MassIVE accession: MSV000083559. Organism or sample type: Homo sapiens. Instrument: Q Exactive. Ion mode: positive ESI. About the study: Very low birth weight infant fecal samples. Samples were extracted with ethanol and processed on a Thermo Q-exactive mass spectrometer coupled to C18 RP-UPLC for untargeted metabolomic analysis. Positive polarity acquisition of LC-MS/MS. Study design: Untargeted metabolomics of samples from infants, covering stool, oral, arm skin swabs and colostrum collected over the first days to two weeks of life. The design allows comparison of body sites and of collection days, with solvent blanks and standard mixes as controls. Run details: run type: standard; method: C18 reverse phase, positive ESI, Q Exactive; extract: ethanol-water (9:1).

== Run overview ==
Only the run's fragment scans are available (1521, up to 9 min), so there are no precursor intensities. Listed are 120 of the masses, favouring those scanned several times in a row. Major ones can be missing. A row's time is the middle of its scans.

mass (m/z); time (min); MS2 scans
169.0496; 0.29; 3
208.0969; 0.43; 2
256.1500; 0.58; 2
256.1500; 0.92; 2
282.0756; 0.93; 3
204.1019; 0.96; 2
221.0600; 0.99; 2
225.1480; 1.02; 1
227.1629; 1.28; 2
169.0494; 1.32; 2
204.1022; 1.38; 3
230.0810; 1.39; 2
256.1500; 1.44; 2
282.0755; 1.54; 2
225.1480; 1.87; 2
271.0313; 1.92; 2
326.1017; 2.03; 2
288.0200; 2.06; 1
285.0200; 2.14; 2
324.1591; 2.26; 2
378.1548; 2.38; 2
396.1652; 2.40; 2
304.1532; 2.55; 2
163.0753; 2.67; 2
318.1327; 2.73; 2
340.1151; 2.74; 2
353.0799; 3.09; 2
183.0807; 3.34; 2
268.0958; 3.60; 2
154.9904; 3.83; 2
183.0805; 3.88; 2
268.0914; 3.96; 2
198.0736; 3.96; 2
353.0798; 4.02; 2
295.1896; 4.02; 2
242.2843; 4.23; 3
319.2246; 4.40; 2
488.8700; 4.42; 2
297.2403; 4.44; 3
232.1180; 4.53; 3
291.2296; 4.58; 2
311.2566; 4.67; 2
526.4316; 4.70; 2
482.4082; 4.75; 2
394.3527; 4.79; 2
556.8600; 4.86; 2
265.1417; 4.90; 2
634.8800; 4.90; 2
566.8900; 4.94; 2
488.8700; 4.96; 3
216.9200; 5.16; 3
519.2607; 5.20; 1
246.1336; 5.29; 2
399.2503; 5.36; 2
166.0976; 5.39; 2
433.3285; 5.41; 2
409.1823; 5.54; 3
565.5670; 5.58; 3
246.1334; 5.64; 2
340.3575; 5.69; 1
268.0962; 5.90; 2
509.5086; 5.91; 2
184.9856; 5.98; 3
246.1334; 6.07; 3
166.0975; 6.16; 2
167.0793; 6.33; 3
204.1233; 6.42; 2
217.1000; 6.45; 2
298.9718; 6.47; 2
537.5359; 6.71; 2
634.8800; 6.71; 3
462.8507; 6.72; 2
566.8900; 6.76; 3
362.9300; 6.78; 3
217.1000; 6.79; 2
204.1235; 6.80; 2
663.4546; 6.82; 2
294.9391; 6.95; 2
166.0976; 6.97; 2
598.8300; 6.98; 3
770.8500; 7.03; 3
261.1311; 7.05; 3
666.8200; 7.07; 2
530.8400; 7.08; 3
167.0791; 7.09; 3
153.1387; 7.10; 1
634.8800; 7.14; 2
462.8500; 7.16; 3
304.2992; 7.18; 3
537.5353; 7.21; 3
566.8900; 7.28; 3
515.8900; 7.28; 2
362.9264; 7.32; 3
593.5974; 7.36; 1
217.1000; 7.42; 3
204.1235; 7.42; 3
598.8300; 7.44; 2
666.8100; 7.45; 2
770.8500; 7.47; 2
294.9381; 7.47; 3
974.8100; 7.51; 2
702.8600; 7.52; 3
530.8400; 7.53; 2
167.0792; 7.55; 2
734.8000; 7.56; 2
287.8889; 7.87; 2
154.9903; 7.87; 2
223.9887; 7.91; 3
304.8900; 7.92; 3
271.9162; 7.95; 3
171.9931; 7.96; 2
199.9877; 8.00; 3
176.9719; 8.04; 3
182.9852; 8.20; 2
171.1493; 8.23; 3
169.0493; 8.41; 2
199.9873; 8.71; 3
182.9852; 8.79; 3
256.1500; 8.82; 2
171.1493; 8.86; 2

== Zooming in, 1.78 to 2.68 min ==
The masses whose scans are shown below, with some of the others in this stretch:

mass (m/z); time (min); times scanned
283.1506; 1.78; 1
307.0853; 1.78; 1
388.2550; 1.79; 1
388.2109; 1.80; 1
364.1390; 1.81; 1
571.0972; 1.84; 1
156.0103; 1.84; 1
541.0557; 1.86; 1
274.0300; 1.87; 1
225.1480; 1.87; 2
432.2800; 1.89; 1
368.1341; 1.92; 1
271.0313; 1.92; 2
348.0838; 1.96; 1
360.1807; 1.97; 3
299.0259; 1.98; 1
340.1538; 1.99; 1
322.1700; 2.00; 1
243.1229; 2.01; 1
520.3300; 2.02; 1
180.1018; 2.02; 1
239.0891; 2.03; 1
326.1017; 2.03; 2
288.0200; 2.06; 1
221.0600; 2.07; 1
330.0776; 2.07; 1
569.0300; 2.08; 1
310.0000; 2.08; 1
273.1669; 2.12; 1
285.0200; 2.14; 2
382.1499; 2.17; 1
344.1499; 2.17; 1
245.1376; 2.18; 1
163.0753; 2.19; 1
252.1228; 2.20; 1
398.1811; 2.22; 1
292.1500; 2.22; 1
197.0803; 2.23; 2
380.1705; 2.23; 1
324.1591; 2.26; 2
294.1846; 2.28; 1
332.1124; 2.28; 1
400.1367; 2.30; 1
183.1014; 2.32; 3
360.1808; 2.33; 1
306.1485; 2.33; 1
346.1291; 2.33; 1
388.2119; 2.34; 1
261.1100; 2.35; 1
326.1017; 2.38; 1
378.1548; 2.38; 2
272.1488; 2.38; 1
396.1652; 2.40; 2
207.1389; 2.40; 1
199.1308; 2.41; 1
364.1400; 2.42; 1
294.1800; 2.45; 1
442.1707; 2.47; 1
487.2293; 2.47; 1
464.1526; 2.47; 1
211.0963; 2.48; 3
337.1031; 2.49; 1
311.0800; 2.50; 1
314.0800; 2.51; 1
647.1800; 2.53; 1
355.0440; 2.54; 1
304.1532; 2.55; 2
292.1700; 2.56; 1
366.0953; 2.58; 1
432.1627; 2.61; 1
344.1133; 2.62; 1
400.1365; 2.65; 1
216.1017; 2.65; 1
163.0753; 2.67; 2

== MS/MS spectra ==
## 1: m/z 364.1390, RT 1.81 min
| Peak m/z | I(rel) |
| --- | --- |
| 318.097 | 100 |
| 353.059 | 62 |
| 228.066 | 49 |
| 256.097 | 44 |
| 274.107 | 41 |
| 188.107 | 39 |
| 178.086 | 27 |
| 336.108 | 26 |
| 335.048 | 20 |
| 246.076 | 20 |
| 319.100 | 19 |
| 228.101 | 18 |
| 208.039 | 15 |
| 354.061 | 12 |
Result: Ion C18H22NO7+, likely [M+H]+ of C18H21NO7; structure open.
Peak assignments: 178.086: C10H12NO2+; 188.107: C12H14NO+; 228.066: C13H10NO3+; 228.101: C14H14NO2+; 246.076: C13H12NO4+; 256.097: C15H14NO3+; 274.107: C15H16NO4+ (C3H6O3 lost); 318.097: C16H16NO6+ (C2H6O lost); 336.108: C16H18NO7+ (C2H4 lost)

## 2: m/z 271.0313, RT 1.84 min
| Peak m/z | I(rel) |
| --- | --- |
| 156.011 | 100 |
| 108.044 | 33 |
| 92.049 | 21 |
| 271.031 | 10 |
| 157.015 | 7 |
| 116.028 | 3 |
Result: [M+H]+, C9H10N4O2S2, Cc1nnc(NS(=O)(=O)c2ccc(N)cc2)s1, sulfamethizole [level 2]. Belongs to Benzenoids / Benzene and substituted derivatives.
Peak assignments: 92.049: C6H6N+; 108.044: C6H6NO+; 116.028: C3H6N3S+; 156.011: C6H6NO2S+; 271.031: C9H11N4O2S2+ precursor

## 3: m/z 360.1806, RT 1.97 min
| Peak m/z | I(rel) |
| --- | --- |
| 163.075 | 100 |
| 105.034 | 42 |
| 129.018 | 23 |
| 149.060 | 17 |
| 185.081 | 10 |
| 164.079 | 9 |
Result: Ion C20H26NO5+, likely [M+NH4]+ of C20H22O5; structure open. Class: Benzene and substituted derivatives.
Peak assignments: 105.034: C7H5O+; 129.018: C5H5O4+; 149.060: C9H9O2+; 163.075: C10H11O2+; 185.081: C9H13O4+

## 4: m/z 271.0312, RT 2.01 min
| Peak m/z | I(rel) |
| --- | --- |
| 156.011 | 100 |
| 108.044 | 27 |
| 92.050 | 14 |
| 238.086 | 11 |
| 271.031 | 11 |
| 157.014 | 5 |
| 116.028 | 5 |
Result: [M+H]+ of sulfamethizole (C9H10N4O2S2); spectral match. Cc1nnc(NS(=O)(=O)c2ccc(N)cc2)s1 A positional isomer or stereoisomer could give the same spectrum. Compound class: Benzenoids > Benzene and substituted derivatives.
Peak assignments: 92.050: C6H6N+; 108.044: C6H6NO+; 116.028: C3H6N3S+; 156.011: C6H6NO2S+; 271.031: C9H11N4O2S2+ precursor

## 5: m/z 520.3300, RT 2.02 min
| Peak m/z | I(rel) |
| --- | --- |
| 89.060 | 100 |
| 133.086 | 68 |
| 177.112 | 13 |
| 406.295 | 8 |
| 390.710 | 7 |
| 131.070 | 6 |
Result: C22H46O12, seen as [M+NH4]+; assigned to undecaethylene glycol, OCCOCCOCCOCCOCCOCCOCCOCCOCCOCCOCCO. Class: Organooxygen compounds.
Structure candidates for C22H46O12 [M+NH4]+, most likely first: 0.95 undecaethylene glycol, OCCOCCOCCOCCOCCOCCOCCOCCOCCOCCOCCO; 0.05 other
Peak assignments: 89.060: C4H9O2+; 131.070: C6H11O3+; 133.086: C6H13O3+; 177.112: C8H17O4+

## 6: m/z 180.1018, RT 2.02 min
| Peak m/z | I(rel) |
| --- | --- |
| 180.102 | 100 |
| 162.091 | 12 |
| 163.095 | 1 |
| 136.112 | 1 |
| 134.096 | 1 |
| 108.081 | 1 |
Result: Ion C10H14NO2+, likely [M+H]+ of C10H13NO2; structure open.
Peak assignments: 108.081: C7H10N+ (C3H4O2 lost); 134.096: C9H12N+ (CH2O2 lost); 136.112: C9H14N+ (CO2 lost); 162.091: C10H12NO+ (H2O lost); 180.102: C10H14NO2+ precursor

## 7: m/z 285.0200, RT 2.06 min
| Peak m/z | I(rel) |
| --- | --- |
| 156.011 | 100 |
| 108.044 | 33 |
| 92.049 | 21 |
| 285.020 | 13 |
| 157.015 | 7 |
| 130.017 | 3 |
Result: [M+H]+, C10H9ClN4O2S, Nc1ccc(S(=O)(=O)Nc2ccc(Cl)nn2)cc1, Sulfachloropyridazine [level 2] The spectrum does not separate it from Sulfaclozine (Nc1ccc(S(=O)(=O)Nc2cncc(Cl)n2)cc1). Class: Benzene and substituted derivatives.
Peak assignments: 92.049: C6H6N+; 108.044: C6H6NO+; 130.017: C4H5ClN3+; 156.011: C6H6NO2S+; 285.020: C10H10ClN4O2S+ precursor

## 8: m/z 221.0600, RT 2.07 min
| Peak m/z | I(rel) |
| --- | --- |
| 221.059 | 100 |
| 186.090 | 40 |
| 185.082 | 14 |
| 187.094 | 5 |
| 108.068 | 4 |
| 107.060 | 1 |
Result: Ion C10H10ClN4+, likely [M+H]+ of C10H9ClN4; structure open.
Structure candidates for C10H9ClN4 [M+H]+, most likely first: 0.25 4-N-(6-chloropyridazin-3-yl)benzene-1,4-diamine, Nc1ccc(Nc2ccc(Cl)nn2)cc1; 0.04 4-N-(5-chloropyrimidin-2-yl)benzene-1,4-diamine, Nc1ccc(Nc2ncc(Cl)cn2)cc1; 0.03 Nc1ccc(Nc2nccc(Cl)n2)cc1 (in silico); 0.68 other
Peak assignments: 185.082: C10H9N4+ (HCl lost); 186.090: C10H10N4+•; 221.059: C10H10ClN4+ precursor

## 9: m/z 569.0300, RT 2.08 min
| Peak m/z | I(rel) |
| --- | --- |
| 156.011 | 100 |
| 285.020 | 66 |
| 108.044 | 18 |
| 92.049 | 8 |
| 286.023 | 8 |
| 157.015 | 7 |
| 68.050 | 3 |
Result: Comes out with scan 7, and the two masses fit one molecule, C10H9ClN4O2S, as [M+H]+ there and [2M+H]+ here. The ion is then C20H19Cl2N8O4S2+.
Peak assignments: 92.049: C6H6N+; 108.044: C6H6NO+

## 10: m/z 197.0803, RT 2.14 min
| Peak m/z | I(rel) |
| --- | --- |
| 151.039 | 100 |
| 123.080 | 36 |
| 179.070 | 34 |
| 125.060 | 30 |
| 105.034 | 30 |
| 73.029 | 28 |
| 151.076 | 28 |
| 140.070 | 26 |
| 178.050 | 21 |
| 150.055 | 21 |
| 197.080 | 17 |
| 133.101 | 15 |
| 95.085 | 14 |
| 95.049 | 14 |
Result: Ion C10H13O4+, likely [M+H]+ of C10H12O4; structure open.
Peak assignments: 73.029: C3H5O2+; 95.049: C6H7O+; 95.085: C7H11+; 105.034: C7H5O+ (C3H8O3 lost); 123.080: C8H11O+ (C2H2O3 lost); 125.060: C7H9O2+ (C3H4O2 lost); 151.039: C8H7O3+ (C2H6O lost); 151.076: C9H11O2+ (CH2O2 lost); 179.070: C10H11O3+ (H2O lost); 197.080: C10H13O4+ precursor

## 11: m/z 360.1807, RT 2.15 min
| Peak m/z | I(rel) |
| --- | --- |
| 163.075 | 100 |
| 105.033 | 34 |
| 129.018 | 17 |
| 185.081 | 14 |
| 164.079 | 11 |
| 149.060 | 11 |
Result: Ion C20H26NO5+, likely [M+NH4]+ of C20H22O5; structure open. Class: Benzene and substituted derivatives.
Peak assignments: 105.033: C7H5O+; 129.018: C5H5O4+; 149.060: C9H9O2+; 163.075: C10H11O2+; 185.081: C9H13O4+

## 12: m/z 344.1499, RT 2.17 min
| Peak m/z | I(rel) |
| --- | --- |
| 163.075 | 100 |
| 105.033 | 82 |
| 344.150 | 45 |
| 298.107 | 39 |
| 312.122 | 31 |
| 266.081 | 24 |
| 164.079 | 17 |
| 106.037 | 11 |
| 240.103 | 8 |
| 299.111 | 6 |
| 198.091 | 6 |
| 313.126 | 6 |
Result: Ion C19H22NO5+, likely [M+H]+ of C19H21NO5; structure open.
Peak assignments: 105.033: C7H5O+; 163.075: C10H11O2+; 198.091: C13H12NO+; 240.103: C15H14NO2+; 266.081: C16H12NO3+; 298.107: C17H16NO4+ (C2H6O lost); 312.122: C18H18NO4+ (CH4O lost); 344.150: C19H22NO5+ precursor

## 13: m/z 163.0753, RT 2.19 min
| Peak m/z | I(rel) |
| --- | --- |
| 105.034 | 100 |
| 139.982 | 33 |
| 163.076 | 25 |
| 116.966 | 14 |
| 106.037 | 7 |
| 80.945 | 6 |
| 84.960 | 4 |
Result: The ion is C10H11O2+.
Peak assignments: 105.034: C7H5O+ (C3H6O lost); 163.076: C10H11O2+ precursor

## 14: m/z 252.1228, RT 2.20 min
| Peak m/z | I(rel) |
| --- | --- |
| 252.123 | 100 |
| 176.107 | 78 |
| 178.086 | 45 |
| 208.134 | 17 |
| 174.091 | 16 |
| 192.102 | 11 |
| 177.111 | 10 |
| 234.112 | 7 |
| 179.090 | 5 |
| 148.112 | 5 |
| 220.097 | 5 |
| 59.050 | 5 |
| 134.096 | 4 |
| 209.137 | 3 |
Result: Ion C13H18NO4+, likely [M+H]+ of C13H17NO4; structure open.
Structure candidates for C13H17NO4 [M+H]+, most likely first: 0.05 C=CC1=CC(C(C)(C)C(=O)O)C=CN1C(=O)OC; 0.05 COC(=O)c1c(C=C(C)C(=O)O)c(C)n(C)c1C; 0.90 other
Peak assignments: 59.050: C3H7O+; 134.096: C9H12N+; 148.112: C10H14N+; 174.091: C11H12NO+ (C2H6O3 lost); 176.107: C11H14NO+ (C2H4O3 lost); 178.086: C10H12NO2+ (C3H6O2 lost); 192.102: C11H14NO2+ (C2H4O2 lost); 208.134: C12H18NO2+ (CO2 lost); 220.097: C12H14NO3+ (CH4O lost); 234.112: C13H16NO3+ (H2O lost); 252.123: C13H18NO4+ precursor

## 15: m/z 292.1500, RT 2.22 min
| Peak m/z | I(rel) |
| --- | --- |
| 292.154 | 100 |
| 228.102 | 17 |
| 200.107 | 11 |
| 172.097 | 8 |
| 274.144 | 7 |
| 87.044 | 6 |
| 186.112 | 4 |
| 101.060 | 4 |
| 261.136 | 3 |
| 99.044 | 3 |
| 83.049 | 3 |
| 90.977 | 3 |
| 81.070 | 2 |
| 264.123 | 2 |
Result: Low-mass fragments fit 87.044 C4H7O2+, 81.070 C6H9+.

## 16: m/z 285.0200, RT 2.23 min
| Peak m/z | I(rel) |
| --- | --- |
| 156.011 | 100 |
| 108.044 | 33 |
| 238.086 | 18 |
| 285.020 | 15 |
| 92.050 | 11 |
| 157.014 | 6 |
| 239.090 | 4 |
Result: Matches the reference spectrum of Sulfachloropyridazine. Formula C10H9ClN4O2S, ion [M+H]+, structure Nc1ccc(S(=O)(=O)Nc2ccc(Cl)nn2)cc1. Could also be Sulfaclozine (Nc1ccc(S(=O)(=O)Nc2cncc(Cl)n2)cc1). Compound class: Benzenoids > Benzene and substituted derivatives.
Peak assignments: 92.050: C6H6N+; 108.044: C6H6NO+; 156.011: C6H6NO2S+; 285.020: C10H10ClN4O2S+ precursor

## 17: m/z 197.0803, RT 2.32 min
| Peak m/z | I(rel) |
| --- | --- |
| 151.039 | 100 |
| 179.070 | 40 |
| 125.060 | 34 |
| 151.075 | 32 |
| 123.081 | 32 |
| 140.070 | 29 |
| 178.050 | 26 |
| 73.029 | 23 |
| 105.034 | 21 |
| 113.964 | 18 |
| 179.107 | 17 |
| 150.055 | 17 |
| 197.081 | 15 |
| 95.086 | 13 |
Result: Ion C10H13O4+, likely [M+H]+ of C10H12O4; structure open.
Peak assignments: 73.029: C3H5O2+; 95.086: C7H11+; 105.034: C7H5O+ (C3H8O3 lost); 123.081: C8H11O+ (C2H2O3 lost); 125.060: C7H9O2+ (C3H4O2 lost); 151.039: C8H7O3+ (C2H6O lost); 151.075: C9H11O2+ (CH2O2 lost); 179.070: C10H11O3+ (H2O lost); 197.081: C10H13O4+ precursor

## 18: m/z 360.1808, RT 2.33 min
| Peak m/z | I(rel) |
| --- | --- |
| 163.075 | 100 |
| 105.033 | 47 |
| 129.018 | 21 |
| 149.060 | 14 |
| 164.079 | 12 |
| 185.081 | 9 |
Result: Ion C20H26NO5+, likely [M+NH4]+ of C20H22O5; structure open. Class: Benzene and substituted derivatives.
Peak assignments: 105.033: C7H5O+; 129.018: C5H5O4+; 149.060: C9H9O2+; 163.075: C10H11O2+; 185.081: C9H13O4+

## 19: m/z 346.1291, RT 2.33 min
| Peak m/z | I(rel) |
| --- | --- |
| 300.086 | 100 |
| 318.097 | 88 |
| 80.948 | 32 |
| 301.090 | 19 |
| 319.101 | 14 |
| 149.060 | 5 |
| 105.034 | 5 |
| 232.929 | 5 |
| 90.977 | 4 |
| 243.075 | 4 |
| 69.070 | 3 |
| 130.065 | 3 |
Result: Ion C18H20NO6+, likely [M+H]+ of C18H19NO6; structure open.
Peak assignments: 105.034: C7H5O+; 149.060: C9H9O2+; 300.086: C16H14NO5+ (C2H6O lost); 318.097: C16H16NO6+ (C2H4 lost)

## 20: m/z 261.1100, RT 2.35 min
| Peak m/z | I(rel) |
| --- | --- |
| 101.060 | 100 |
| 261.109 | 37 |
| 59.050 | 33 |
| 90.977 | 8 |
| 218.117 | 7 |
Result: Ion C13H18NaO4+, likely [M+Na]+ of C13H18O4; structure open. This ion alone may not settle the call.
Peak assignments: 59.050: C3H7O+; 101.060: C5H9O2+; 261.109: C13H18NaO4+ precursor

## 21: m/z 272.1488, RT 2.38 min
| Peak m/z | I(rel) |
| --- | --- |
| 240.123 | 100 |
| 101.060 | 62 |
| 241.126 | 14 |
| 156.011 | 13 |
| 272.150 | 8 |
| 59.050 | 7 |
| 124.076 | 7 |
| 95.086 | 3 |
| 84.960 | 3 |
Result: Ion C13H22NO5+, likely [M+H]+ of C13H21NO5; structure open.
Structure candidates for C13H21NO5 [M+H]+, most likely first: 0.10 C=CC(=O)N(CCCC(=O)OC)CCCC(=O)OC; 0.90 other
Peak assignments: 59.050: C3H7O+; 101.060: C5H9O2+; 124.076: C7H10NO+; 240.123: C12H18NO4+ (CH4O lost); 272.150: C13H22NO5+ precursor

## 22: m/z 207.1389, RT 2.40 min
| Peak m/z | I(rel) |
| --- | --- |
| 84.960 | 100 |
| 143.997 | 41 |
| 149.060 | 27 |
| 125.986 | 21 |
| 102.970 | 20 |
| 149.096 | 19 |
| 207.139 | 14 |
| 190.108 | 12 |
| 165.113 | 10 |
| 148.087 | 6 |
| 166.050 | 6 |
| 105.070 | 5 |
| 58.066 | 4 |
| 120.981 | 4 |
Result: Ion formula probably C13H19O2+. A better scan would help confirm this. Some main peaks are unassigned, so the spectrum may be mixed.

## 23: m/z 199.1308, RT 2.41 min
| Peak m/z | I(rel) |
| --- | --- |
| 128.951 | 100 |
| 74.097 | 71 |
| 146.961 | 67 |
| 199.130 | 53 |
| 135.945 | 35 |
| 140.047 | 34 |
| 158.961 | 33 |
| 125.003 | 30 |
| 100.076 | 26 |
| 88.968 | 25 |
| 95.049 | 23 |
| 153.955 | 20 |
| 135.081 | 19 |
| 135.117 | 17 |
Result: Low-mass fragments fit 135.117 C10H15+, 74.097 C4H12N+.

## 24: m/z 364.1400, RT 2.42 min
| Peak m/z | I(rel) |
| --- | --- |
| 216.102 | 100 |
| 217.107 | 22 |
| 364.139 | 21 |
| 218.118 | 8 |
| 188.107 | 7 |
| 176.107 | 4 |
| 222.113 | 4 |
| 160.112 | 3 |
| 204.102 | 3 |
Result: Ion formula probably C18H22NO7+. A better scan would help confirm this.
Peak assignments: 188.107: C12H14NO+; 216.102: C13H14NO2+; 218.118: C13H16NO2+; 364.139: C18H22NO7+ precursor

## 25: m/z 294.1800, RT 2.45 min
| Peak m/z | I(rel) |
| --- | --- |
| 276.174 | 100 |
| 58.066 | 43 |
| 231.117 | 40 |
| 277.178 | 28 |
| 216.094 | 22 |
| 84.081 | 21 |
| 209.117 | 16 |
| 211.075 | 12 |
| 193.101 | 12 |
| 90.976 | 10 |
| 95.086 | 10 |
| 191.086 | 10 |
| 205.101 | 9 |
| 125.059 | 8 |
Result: Low-mass fragments fit 95.086 C7H11+, 84.081 C5H10N+, 58.066 C3H8N+. Often a marker: 84.081 (lysine or pipecolate immonium); isomers are possible.

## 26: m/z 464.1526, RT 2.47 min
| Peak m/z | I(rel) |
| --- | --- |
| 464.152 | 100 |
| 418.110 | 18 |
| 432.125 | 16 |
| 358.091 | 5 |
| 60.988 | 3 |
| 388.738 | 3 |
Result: Neutral losses: CH4O to 432.125, C2H6O to 418.110. Candidate ion formulas, none certain: C20H27NNaO10+, score 0.17; C26H26NO5S+, score 0.14.

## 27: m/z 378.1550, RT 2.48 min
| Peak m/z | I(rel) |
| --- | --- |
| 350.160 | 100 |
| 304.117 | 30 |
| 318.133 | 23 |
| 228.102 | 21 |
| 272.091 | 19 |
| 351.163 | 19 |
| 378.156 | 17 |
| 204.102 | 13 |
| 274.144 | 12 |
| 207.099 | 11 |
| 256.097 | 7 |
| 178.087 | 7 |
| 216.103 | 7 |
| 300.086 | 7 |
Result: Ion C19H24NO7+, likely [M+H]+ of C19H23NO7; structure open.
Peak assignments: 178.087: C10H12NO2+; 204.102: C12H14NO2+; 216.103: C13H14NO2+; 228.102: C14H14NO2+; 256.097: C15H14NO3+; 272.091: C15H14NO4+; 274.144: C16H20NO3+; 300.086: C16H14NO5+; 304.117: C16H18NO5+ (C3H6O2 lost); 318.133: C17H20NO5+ (C2H4O2 lost); 350.160: C18H24NO6+ (CO lost); 378.156: C19H24NO7+ precursor

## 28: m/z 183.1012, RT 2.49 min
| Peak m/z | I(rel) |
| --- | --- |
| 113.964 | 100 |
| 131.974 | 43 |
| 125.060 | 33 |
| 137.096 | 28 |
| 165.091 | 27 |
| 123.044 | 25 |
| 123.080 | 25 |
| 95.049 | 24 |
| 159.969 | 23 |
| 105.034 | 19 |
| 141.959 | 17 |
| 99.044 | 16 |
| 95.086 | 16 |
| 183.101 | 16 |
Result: Ion C10H15O3+, likely [M+H]+ of C10H14O3; structure open.
Peak assignments: 95.049: C6H7O+ (C4H8O2 lost); 95.086: C7H11+ (C3H4O3 lost); 99.044: C5H7O2+ (C5H8O lost); 105.034: C7H5O+; 123.044: C7H7O2+ (C3H8O lost); 123.080: C8H11O+ (C2H4O2 lost); 125.060: C7H9O2+ (C3H6O lost); 137.096: C9H13O+ (CH2O2 lost); 165.091: C10H13O2+ (H2O lost); 183.101: C10H15O3+ precursor

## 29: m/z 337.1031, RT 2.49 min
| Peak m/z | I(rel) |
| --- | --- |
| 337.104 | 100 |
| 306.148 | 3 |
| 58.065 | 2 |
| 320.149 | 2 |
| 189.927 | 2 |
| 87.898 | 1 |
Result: Ion formula probably C18H18NaO5+. A better scan would help confirm this.

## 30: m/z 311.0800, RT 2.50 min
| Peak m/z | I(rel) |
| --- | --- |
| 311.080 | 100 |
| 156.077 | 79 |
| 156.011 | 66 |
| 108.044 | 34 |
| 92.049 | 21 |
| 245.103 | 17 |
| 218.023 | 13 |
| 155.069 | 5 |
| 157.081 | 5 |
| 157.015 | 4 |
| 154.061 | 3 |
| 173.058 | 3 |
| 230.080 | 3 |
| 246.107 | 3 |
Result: [M+H]+, C12H14N4O4S, COc1cc(NS(=O)(=O)c2ccc(N)cc2)nc(OC)n1, Sulfadimethoxine [level 2] The isomer Sulfadoxine (COc1ncnc(NS(=O)(=O)c2ccc(N)cc2)c1OC) fits about as well. Belongs to Benzenoids / Benzene and substituted derivatives.
Peak assignments: 92.049: C6H6N+; 108.044: C6H6NO+; 154.061: C6H8N3O2+; 156.011: C6H6NO2S+; 156.077: C6H10N3O2+; 218.023: C6H8N3O4S+ (C6H7N lost); 245.103: C12H13N4O2+ (H2O2S lost); 311.080: C12H15N4O4S+ precursor

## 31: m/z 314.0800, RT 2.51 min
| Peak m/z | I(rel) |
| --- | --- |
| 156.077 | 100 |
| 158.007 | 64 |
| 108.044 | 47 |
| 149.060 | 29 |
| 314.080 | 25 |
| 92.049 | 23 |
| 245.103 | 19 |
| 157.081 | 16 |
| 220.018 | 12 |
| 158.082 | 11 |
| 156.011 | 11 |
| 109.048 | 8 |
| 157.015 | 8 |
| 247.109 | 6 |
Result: Low-mass fragments fit 158.082 C7H12NO3+, 92.049 C6H6N+. Candidate ion formulas, none certain: C12H16N3O5S+, score 0.45.

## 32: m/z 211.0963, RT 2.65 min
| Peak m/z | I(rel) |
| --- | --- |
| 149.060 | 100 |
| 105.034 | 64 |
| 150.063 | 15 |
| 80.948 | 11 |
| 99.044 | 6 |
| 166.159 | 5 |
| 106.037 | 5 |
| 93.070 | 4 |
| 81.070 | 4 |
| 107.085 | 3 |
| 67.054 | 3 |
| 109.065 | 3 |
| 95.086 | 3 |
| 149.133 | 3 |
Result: Tentatively 2-(2-Hydroxyethoxy)ethyl benzoate, O=C(OCCOCCO)c1ccccc1 or a related isomer (C11H14O4, [M+H]+). Class: Benzene and substituted derivatives.
Structure candidates for C11H14O4 [M+H]+, most likely first: 0.43 2-(2-Hydroxyethoxy)ethyl benzoate, O=C(OCCOCCO)c1ccccc1; 0.57 other
Peak assignments: 99.044: C5H7O2+; 105.034: C7H5O+; 149.060: C9H9O2+ (C2H6O2 lost)

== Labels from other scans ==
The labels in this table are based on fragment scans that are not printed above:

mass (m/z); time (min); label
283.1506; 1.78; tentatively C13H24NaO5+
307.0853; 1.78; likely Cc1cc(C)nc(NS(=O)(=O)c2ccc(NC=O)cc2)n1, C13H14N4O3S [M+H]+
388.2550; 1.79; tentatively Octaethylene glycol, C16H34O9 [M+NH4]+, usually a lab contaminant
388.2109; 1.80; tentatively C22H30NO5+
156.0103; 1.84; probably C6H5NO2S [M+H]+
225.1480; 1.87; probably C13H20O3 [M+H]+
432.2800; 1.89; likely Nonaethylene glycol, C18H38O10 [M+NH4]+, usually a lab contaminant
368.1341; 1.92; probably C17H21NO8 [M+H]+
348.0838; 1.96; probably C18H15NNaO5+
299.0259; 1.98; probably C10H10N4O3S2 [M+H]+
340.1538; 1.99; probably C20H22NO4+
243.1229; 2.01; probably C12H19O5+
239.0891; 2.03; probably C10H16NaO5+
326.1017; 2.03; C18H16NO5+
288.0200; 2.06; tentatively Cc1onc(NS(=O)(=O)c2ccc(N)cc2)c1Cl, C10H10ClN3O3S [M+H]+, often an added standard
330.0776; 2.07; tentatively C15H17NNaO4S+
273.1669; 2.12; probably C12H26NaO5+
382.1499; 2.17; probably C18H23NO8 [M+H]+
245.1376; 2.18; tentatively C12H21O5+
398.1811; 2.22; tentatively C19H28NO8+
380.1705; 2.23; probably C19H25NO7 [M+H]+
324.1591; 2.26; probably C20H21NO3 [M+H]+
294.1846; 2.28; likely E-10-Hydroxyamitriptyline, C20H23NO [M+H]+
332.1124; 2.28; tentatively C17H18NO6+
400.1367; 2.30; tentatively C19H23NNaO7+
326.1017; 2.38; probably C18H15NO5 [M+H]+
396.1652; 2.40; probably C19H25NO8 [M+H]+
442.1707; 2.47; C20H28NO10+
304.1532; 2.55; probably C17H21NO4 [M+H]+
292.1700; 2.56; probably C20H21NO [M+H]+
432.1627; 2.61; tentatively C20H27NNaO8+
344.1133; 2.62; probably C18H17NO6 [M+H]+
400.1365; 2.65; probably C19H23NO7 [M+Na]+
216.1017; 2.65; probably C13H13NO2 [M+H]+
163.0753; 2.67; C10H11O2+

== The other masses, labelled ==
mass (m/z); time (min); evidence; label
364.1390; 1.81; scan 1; probably C18H21NO7 [M+H]+
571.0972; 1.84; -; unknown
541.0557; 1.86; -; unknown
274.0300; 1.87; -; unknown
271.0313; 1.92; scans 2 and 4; putatively sulfamethizole, C9H10N4O2S2 [M+H]+, often an added standard
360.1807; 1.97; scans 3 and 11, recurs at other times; probably C20H22O5 [M+NH4]+ (perhaps background, or a peak's tail)
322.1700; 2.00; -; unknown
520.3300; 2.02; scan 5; undecaethylene glycol, C22H46O12 [M+NH4]+, usually a lab contaminant
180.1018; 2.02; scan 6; probably C10H13NO2 [M+H]+
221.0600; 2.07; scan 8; probably C10H9ClN4 [M+H]+
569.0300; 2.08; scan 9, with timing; probably [2M+H]+ of the molecule that gives 285.0200 (putatively Sulfachloropyridazine or an isomer), often an added standard
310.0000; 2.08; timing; probably [M+Na]+ of the molecule that gives 288.0200 (tentatively Cc1onc(NS(=O)(=O)c2ccc(N)cc2)c1Cl), often an added standard
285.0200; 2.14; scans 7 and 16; putatively Sulfachloropyridazine or an isomer, C10H9ClN4O2S [M+H]+, often an added standard
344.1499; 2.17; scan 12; probably C19H21NO5 [M+H]+
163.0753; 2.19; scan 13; C10H11O2+
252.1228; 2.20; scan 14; probably C13H17NO4 [M+H]+
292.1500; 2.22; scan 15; unknown
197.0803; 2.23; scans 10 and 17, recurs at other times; probably C10H12O4 [M+H]+ (perhaps background, or a peak's tail)
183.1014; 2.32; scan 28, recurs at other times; probably C10H14O3 [M+H]+ (perhaps background, or a peak's tail)
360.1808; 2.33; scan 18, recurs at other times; probably C20H22O5 [M+NH4]+ (perhaps background, or a peak's tail)
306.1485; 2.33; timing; probably [M+H-H2O]+ of the molecule that gives 324.1591 (C20H21NO3)
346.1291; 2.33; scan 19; probably C18H19NO6 [M+H]+
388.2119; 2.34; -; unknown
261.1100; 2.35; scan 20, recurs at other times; probably C13H18O4 [M+Na]+ (perhaps background, or a peak's tail)
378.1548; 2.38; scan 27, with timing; probably [M+H-H2O]+ of the molecule that gives 396.1652 (C19H25NO8)
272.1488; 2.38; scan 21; probably C13H21NO5 [M+H]+
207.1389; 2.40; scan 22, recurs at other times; tentatively C13H19O2+ (the spectrum may be mixed) (perhaps background, or a peak's tail)
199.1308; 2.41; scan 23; unknown
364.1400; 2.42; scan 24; tentatively C18H22NO7+
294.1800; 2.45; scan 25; unknown
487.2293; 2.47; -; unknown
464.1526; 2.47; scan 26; unknown
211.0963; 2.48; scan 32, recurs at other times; tentatively 2-(2-Hydroxyethoxy)ethyl benzoate or an isomer, C11H14O4 [M+H]+, usually a lab contaminant (perhaps background, or a peak's tail)
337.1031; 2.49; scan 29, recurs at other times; tentatively C18H18NaO5+ (perhaps background, or a peak's tail)
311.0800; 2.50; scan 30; putatively Sulfadimethoxine or an isomer, C12H14N4O4S [M+H]+, often an added standard
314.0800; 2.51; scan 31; unknown
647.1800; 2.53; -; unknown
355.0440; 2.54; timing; probably [M+2Na-H]+ of the molecule that gives 311.0800 (putatively Sulfadimethoxine or an isomer), often an added standard
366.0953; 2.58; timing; probably [M+Na]+ of the molecule that gives 344.1133 (C18H17NO6)

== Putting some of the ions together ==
- At 2.06 min, 2 masses probably come from one molecule, tentatively Cc1onc(NS(=O)(=O)c2ccc(N)cc2)c1Cl (C10H10ClN3O3S), often an added standard: 288.0200 [M+H]+ and 310.0000 [M+Na]+.
- At 2.14 min, 2 masses probably come from one molecule, putatively Sulfachloropyridazine or an isomer (C10H9ClN4O2S), often an added standard: 285.0200 [M+H]+ and 569.0300 [2M+H]+.
- At 2.26 min, 2 masses probably come from one molecule, C20H21NO3: 324.1591 [M+H]+ and 306.1485 [M+H-H2O]+.
- At 2.40 min, 2 masses probably come from one molecule, C19H25NO8: 396.1652 [M+H]+ and 378.1548 [M+H-H2O]+.
- At 2.50 min, 2 masses probably come from one molecule, putatively Sulfadimethoxine or an isomer (C12H14N4O4S), often an added standard: 311.0800 [M+H]+ and 355.0440 [M+2Na-H]+.
- At 2.62 min, 2 masses probably come from one molecule, C18H17NO6: 344.1133 [M+H]+ and 366.0953 [M+Na]+.